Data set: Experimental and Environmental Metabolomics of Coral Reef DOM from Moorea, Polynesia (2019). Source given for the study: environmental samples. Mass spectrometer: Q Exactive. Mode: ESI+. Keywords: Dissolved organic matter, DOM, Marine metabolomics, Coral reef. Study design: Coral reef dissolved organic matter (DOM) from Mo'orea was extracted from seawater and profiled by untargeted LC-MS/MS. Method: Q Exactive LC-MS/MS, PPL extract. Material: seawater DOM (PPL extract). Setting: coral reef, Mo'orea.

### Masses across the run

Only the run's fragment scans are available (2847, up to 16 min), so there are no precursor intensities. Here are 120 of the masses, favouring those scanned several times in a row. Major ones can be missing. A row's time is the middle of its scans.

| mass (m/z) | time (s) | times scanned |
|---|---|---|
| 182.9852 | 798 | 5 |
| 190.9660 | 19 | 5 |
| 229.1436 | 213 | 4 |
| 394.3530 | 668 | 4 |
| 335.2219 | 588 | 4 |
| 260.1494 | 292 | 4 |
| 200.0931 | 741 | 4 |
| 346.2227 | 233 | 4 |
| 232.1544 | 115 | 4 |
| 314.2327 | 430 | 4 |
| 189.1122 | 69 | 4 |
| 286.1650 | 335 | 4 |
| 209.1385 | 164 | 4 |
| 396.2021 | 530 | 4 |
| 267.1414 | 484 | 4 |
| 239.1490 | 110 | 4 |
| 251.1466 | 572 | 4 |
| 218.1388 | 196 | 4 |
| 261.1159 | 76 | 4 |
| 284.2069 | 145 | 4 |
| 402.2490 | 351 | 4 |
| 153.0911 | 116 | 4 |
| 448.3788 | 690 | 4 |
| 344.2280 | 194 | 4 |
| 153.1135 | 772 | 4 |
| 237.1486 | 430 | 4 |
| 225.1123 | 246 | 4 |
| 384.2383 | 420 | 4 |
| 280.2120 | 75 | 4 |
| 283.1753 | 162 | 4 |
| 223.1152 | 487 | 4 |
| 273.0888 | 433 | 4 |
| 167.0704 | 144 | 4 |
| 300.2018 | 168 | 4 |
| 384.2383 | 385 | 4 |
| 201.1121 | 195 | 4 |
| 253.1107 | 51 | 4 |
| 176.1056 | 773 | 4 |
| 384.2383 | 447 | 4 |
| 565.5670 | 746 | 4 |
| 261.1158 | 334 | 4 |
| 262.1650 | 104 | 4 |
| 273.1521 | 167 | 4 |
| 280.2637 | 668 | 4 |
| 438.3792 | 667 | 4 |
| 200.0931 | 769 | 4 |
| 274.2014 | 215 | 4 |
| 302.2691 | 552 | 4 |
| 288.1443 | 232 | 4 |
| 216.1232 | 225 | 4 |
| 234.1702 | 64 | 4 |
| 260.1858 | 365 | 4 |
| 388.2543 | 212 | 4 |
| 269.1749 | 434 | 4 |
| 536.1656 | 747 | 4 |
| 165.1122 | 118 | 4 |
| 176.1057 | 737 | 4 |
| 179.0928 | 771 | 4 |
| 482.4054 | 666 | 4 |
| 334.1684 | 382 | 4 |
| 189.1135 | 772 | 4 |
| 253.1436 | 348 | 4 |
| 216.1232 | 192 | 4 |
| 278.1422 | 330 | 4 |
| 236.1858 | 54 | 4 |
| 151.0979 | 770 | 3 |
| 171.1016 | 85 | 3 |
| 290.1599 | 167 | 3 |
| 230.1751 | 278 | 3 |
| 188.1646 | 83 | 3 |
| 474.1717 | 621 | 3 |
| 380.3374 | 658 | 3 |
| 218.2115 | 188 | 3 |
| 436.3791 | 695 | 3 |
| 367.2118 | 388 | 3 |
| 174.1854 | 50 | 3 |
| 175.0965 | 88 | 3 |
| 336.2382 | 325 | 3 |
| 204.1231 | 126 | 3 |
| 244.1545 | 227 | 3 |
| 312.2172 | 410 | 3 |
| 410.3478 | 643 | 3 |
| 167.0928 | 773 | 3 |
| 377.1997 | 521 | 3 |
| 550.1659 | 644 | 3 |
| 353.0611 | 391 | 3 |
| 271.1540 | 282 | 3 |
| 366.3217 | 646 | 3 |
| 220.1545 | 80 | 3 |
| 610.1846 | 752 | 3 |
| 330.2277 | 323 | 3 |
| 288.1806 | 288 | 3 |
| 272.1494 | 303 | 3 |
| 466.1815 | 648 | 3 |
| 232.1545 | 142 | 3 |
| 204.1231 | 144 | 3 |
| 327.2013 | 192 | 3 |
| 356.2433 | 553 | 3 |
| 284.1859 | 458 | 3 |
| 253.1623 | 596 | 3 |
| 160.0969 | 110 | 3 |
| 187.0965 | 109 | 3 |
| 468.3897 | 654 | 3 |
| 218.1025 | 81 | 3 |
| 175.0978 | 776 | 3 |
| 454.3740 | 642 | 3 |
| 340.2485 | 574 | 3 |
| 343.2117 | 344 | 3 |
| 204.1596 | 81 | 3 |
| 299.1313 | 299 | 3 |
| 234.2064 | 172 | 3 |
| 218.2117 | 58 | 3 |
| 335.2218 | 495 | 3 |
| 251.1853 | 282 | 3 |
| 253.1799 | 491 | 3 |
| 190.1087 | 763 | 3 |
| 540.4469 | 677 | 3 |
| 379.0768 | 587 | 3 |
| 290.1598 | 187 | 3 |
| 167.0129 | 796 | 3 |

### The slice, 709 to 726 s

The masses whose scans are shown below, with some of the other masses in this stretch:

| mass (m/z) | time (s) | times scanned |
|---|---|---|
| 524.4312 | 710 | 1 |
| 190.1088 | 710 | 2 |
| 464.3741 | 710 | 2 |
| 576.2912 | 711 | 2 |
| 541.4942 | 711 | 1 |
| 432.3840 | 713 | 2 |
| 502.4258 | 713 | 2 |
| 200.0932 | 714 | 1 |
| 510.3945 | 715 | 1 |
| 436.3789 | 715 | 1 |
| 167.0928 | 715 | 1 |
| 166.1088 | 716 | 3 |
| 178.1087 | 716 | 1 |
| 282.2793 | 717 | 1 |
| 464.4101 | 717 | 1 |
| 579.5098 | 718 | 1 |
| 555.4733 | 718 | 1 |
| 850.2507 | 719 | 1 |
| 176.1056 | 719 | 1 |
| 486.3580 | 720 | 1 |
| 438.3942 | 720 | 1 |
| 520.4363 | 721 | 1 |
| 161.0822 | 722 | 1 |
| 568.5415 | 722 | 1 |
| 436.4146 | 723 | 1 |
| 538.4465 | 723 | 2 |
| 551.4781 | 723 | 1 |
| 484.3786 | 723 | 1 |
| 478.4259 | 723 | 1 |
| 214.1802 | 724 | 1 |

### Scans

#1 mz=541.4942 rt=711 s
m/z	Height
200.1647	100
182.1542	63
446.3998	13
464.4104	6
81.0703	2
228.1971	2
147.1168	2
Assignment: Best ion formula, uncertain: C32H65N2O4+.
Peak assignments: 464.4104: C29H54NO3+ | 446.3998: C29H52NO2+ | 200.1647: C11H22NO2+ | 182.1542: C11H20NO+

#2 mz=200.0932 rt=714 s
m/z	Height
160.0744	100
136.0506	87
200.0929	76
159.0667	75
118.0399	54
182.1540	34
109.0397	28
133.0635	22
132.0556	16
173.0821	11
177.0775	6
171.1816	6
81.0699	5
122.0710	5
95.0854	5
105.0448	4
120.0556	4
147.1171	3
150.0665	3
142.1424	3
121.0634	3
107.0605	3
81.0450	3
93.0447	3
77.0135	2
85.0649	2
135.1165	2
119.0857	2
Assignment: Composition C10H10N5+; not identified further.
Peak assignments: 200.0929: C10H10N5+ precursor | 173.0821: C9H9N4+ loss of HCN | 160.0744: C8H8N4+• | 159.0667: C8H7N4+ loss of C2H3N | 133.0635: C7H7N3+• | 132.0556: C7H6N3+ loss of C3H4N2 | 122.0710: C6H8N3+ loss of C4H2N2 | 118.0399: C6H4N3+ loss of C4H6N2 | 105.0448: C6H5N2+ loss of C4H5N3

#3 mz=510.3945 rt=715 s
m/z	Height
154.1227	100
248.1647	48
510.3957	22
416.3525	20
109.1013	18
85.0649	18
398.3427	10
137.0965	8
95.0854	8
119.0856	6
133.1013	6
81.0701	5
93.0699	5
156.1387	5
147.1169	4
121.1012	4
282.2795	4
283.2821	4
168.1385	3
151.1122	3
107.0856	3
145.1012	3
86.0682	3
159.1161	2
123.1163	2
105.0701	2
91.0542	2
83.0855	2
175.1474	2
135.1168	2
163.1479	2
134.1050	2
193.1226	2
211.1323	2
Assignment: Composition C33H52NO3+; not identified further.
Peak assignments: 510.3957: C33H52NO3+ precursor | 416.3525: C27H46NO2+ loss of C6H6O | 398.3427: C27H44NO+ | 248.1647: C15H22NO2+ | 156.1387: C9H18NO+ | 154.1227: C9H16NO+ | 147.1169: C11H15+ | 137.0965: C9H13O+ | 119.0856: C9H11+ | 109.1013: C8H13+ | 95.0854: C7H11+ | 93.0699: C7H9+ | 85.0649: C5H9O+ | 81.0701: C6H9+

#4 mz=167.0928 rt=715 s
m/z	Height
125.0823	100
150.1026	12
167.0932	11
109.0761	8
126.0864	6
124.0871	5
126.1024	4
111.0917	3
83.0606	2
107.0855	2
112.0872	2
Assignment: Likely formula C7H10N4O ([M+H]+, ion C7H11N4O+).
Chance of each structure for C7H10N4O [M+H]+: 0.06 CC(=O)Nc1nc(C)nc(C)n1 (in silico) | 0.05 CC(=O)Nc1nnc(C)c(C)n1 (in silico) | 0.04 N-[6-(methylamino)pyrimidin-4-yl]acetamide, CNc1cc(NC(C)=O)ncn1 | 0.85 something else
Peak assignments: 167.0932: C7H11N4O+ precursor | 125.0823: C5H9N4+ loss of C2H2O | 124.0871: C6H10N3+ loss of HNCO | 109.0761: C6H9N2+ loss of CH2N2O

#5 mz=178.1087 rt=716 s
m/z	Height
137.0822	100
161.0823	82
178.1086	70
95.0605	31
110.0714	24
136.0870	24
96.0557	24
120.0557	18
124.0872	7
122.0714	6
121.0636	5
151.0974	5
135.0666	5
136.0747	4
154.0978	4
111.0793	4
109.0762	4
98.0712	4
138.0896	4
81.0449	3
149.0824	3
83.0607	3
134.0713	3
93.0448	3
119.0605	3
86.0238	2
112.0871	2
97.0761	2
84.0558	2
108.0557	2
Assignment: Composition C8H12N5+; not identified further.
Peak assignments: 178.1086: C8H12N5+ precursor | 161.0823: C8H9N4+ loss of NH3 | 151.0974: C7H11N4+ loss of HCN | 137.0822: C6H9N4+ loss of C2H3N | 136.0870: C7H10N3+ loss of CH2N2 | 124.0872: C6H10N3+ loss of C2H2N2 | 122.0714: C6H8N3+ loss of C2H4N2 | 120.0557: C6H6N3+ loss of C2H6N2 | 110.0714: C5H8N3+ loss of C3H4N2 | 96.0557: C4H6N3+ loss of C4H6N2 | 95.0605: C5H7N2+ loss of C3H5N3

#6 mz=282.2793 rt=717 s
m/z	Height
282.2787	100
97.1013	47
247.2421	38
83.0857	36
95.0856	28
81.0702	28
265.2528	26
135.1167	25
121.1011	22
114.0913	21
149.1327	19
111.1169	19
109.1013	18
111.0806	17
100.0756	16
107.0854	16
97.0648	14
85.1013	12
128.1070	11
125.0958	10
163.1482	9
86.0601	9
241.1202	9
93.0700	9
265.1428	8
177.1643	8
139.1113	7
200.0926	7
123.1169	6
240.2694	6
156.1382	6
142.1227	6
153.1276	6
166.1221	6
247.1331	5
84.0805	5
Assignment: Composition C18H36NO+; not identified further. Class: Fatty Acyls.
Peak assignments: 282.2787: C18H36NO+ precursor | 265.2528: C18H33O+ loss of NH3 | 247.2421: C18H31+ loss of H2O + NH3 | 240.2694: C16H34N+ loss of C2H2O | 156.1382: C9H18NO+ | 153.1276: C10H17O+ | 149.1327: C11H17+ | 142.1227: C8H16NO+ | 139.1113: C9H15O+ | 135.1167: C10H15+ | 128.1070: C7H14NO+ | 125.0958: C8H13O+ | 123.1169: C9H15+ | 114.0913: C6H12NO+ | 111.1169: C8H15+ | 111.0806: C7H11O+ | 109.1013: C8H13+ | 107.0854: C8H11+ | 100.0756: C5H10NO+ | 97.1013: C7H13+ | 97.0648: C6H9O+ | 95.0856: C7H11+ | 93.0700: C7H9+ | 86.0601: C4H8NO+ | 85.1013: C6H13+ | 84.0805: C5H10N+ | 83.0857: C6H11+ | 81.0702: C6H9+

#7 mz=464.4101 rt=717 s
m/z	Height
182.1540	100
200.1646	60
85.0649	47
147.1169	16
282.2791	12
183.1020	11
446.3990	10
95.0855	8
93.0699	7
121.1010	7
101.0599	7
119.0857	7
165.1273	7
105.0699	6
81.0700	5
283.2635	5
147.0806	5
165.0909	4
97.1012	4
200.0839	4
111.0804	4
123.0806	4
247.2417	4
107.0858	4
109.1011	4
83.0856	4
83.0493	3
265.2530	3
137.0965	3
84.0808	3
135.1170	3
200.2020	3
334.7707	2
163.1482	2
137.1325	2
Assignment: Composition C29H54NO3+; not identified further.
Peak assignments: 446.3990: C29H52NO2+ loss of H2O | 283.2635: C18H35O2+ | 282.2791: C18H36NO+ | 200.1646: C11H22NO2+ | 183.1020: C10H15O3+ | 182.1540: C11H20NO+ | 165.1273: C11H17O+ | 165.0909: C10H13O2+ | 147.1169: C11H15+ | 147.0806: C10H11O+ | 119.0857: C9H11+ | 111.0804: C7H11O+ | 105.0699: C8H9+ | 101.0599: C5H9O2+ | 97.1012: C7H13+ | 95.0855: C7H11+ | 93.0699: C7H9+ | 85.0649: C5H9O+ | 81.0700: C6H9+

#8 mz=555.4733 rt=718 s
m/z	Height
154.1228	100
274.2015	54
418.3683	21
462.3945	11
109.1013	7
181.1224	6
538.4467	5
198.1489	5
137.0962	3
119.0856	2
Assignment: Composition C32H63N2O5+; not identified further.
Peak assignments: 538.4467: C32H60NO5+ loss of NH3 | 462.3945: C29H52NO3+ | 274.2015: C14H28NO4+ | 198.1489: C11H20NO2+ | 181.1224: C11H17O2+ | 154.1228: C9H16NO+ | 109.1013: C8H13+

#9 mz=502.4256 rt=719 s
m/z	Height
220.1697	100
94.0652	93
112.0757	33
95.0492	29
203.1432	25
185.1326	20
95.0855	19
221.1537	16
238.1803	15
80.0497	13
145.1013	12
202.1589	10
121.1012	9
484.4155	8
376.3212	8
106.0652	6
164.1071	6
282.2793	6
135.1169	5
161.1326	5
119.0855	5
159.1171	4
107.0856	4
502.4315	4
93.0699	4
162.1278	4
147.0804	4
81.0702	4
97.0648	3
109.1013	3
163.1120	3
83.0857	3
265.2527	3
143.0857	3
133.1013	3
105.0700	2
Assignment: Composition C32H56NO3+; not identified further.
Peak assignments: 502.4315: C32H56NO3+ precursor | 484.4155: C32H54NO2+ loss of H2O | 376.3212: C24H42NO2+ | 282.2793: C18H36NO+ | 238.1803: C14H24NO2+ | 221.1537: C14H21O2+ | 220.1697: C14H22NO+ | 203.1432: C14H19O+ | 202.1589: C14H20N+ | 185.1326: C14H17+ | 164.1071: C10H14NO+ | 161.1326: C12H17+ | 159.1171: C12H15+ | 145.1013: C11H13+ | 135.1169: C10H15+ | 119.0855: C9H11+ | 112.0757: C6H10NO+ | 107.0856: C8H11+ | 106.0652: C7H8N+ | 95.0855: C7H11+ | 95.0492: C6H7O+ | 94.0652: C6H8N+ | 93.0699: C7H9+ | 80.0497: C5H6N+

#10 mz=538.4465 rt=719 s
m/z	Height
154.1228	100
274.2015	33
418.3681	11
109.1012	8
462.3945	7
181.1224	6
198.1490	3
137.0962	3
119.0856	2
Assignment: Composition C32H60NO5+; not identified further.
Peak assignments: 462.3945: C29H52NO3+ loss of C3H8O2 | 418.3681: C27H48NO2+ | 274.2015: C14H28NO4+ | 181.1224: C11H17O2+ | 154.1228: C9H16NO+ | 109.1012: C8H13+

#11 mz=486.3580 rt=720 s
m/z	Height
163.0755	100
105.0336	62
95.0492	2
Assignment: Best ion formula, uncertain: C30H48NO4+.
Peak assignments: 163.0755: C10H11O2+ | 105.0336: C7H5O+

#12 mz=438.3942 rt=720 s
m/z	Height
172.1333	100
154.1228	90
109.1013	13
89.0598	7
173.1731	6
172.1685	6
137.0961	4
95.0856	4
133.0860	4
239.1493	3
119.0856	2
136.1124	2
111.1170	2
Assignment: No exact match. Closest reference: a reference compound, CCCCCCCCCCCCCCCCCC(=O)NCCCC(=O)O ([M+H]+ 370.3316), shifted by +68.0626 (+C5H8). So [M+H]+ of C27H51NO3. The formula is firmer than the structure.
Peak assignments: 172.1333: C9H18NO2+ | 154.1228: C9H16NO+ | 137.0961: C9H13O+ | 136.1124: C9H14N+ | 109.1013: C8H13+ | 95.0856: C7H11+

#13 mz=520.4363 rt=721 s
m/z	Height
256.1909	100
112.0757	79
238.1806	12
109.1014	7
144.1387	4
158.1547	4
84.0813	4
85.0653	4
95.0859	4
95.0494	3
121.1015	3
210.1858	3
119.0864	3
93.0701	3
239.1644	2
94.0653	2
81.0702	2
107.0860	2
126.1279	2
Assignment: Best ion formula, uncertain: C32H58NO4+.
Peak assignments: 256.1909: C14H26NO3+ | 238.1806: C14H24NO2+ | 158.1547: C9H20NO+ | 144.1387: C8H18NO+ | 112.0757: C6H10NO+ | 109.1014: C8H13+

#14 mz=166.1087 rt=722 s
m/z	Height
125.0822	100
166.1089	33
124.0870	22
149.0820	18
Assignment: Composition C7H12N5+; not identified further.
Peak assignments: 166.1089: C7H12N5+ precursor | 149.0820: C7H9N4+ loss of NH3 | 125.0822: C5H9N4+ loss of C2H3N | 124.0870: C6H10N3+ loss of CH2N2

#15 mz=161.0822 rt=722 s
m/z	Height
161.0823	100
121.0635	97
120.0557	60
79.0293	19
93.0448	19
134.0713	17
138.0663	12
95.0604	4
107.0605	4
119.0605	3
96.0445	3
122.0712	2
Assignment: Composition C8H9N4+; not identified further.
Peak assignments: 161.0823: C8H9N4+ precursor | 134.0713: C7H8N3+ loss of HCN | 121.0635: C6H7N3+• | 120.0557: C6H6N3+ loss of C2H3N | 93.0448: C5H5N2+ loss of C3H4N2 | 79.0293: C4H3N2+ loss of C4H6N2

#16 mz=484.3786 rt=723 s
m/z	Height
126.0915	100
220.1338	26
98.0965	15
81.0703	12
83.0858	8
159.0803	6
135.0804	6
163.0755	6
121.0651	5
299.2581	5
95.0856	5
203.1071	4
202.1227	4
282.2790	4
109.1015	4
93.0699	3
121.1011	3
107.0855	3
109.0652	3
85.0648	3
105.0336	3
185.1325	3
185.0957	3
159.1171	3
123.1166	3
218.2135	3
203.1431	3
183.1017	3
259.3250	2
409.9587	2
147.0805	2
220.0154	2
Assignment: Best ion formula, uncertain: C31H50NO3+.
Peak assignments: 299.2581: C18H35O3+ | 220.1338: C13H18NO2+ | 203.1071: C13H15O2+ | 202.1227: C13H16NO+ | 163.0755: C10H11O2+ | 159.0803: C11H11O+ | 126.0915: C7H12NO+ | 121.0651: C8H9O+ | 98.0965: C6H12N+ | 95.0856: C7H11+ | 83.0858: C6H11+ | 81.0703: C6H9+

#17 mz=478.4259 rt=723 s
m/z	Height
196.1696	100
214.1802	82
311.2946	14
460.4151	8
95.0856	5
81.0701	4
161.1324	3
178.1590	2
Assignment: Composition C30H56NO3+; not identified further. Class: Fatty Acyls.
Peak assignments: 460.4151: C30H54NO2+ loss of H2O | 311.2946: C20H39O2+ | 214.1802: C12H24NO2+ | 196.1696: C12H22NO+ | 95.0856: C7H11+ | 81.0701: C6H9+

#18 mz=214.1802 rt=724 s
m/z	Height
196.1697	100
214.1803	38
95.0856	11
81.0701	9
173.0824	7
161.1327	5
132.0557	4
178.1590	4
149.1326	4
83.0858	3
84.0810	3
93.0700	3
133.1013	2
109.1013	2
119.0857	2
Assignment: Composition C12H24NO2+; not identified further.
Peak assignments: 214.1803: C12H24NO2+ precursor | 196.1697: C12H22NO+ loss of H2O | 178.1590: C12H20N+ loss of 2 H2O | 161.1327: C12H17+ loss of 2 H2O + NH3 | 149.1326: C11H17+ | 95.0856: C7H11+ | 81.0701: C6H9+

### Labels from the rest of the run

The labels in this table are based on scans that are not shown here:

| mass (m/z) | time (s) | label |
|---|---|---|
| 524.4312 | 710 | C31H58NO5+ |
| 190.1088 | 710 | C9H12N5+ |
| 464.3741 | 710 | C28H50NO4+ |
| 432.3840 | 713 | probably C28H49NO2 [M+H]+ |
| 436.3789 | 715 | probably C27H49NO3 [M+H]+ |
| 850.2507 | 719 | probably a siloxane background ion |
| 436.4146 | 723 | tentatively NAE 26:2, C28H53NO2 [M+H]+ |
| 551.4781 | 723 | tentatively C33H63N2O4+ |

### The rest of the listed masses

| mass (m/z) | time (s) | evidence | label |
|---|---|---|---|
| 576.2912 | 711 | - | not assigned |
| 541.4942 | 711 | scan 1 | tentatively C32H65N2O4+ |
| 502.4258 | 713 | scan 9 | C32H56NO3+ |
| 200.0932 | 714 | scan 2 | C10H10N5+ |
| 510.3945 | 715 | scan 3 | C33H52NO3+ |
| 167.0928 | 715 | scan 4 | probably C7H10N4O [M+H]+ |
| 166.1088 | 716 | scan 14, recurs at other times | C7H12N5+ (perhaps background, or a peak's tail) |
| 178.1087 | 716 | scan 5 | C8H12N5+ |
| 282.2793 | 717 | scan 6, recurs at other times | C18H36NO+ (perhaps background, or a peak's tail) |
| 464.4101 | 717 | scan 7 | C29H54NO3+ |
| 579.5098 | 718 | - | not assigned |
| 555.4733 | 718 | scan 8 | C32H63N2O5+ |
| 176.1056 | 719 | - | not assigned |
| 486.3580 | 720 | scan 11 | tentatively C30H48NO4+ |
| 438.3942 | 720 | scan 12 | probably C27H51NO3 [M+H]+ |
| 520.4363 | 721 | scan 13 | tentatively C32H58NO4+ |
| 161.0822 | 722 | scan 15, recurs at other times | C8H9N4+ (perhaps background, or a peak's tail) |
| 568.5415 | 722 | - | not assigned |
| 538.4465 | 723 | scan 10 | C32H60NO5+ |
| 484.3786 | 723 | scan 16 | tentatively C31H50NO3+ |
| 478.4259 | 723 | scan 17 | C30H56NO3+ |
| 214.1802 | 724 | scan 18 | C12H24NO2+ |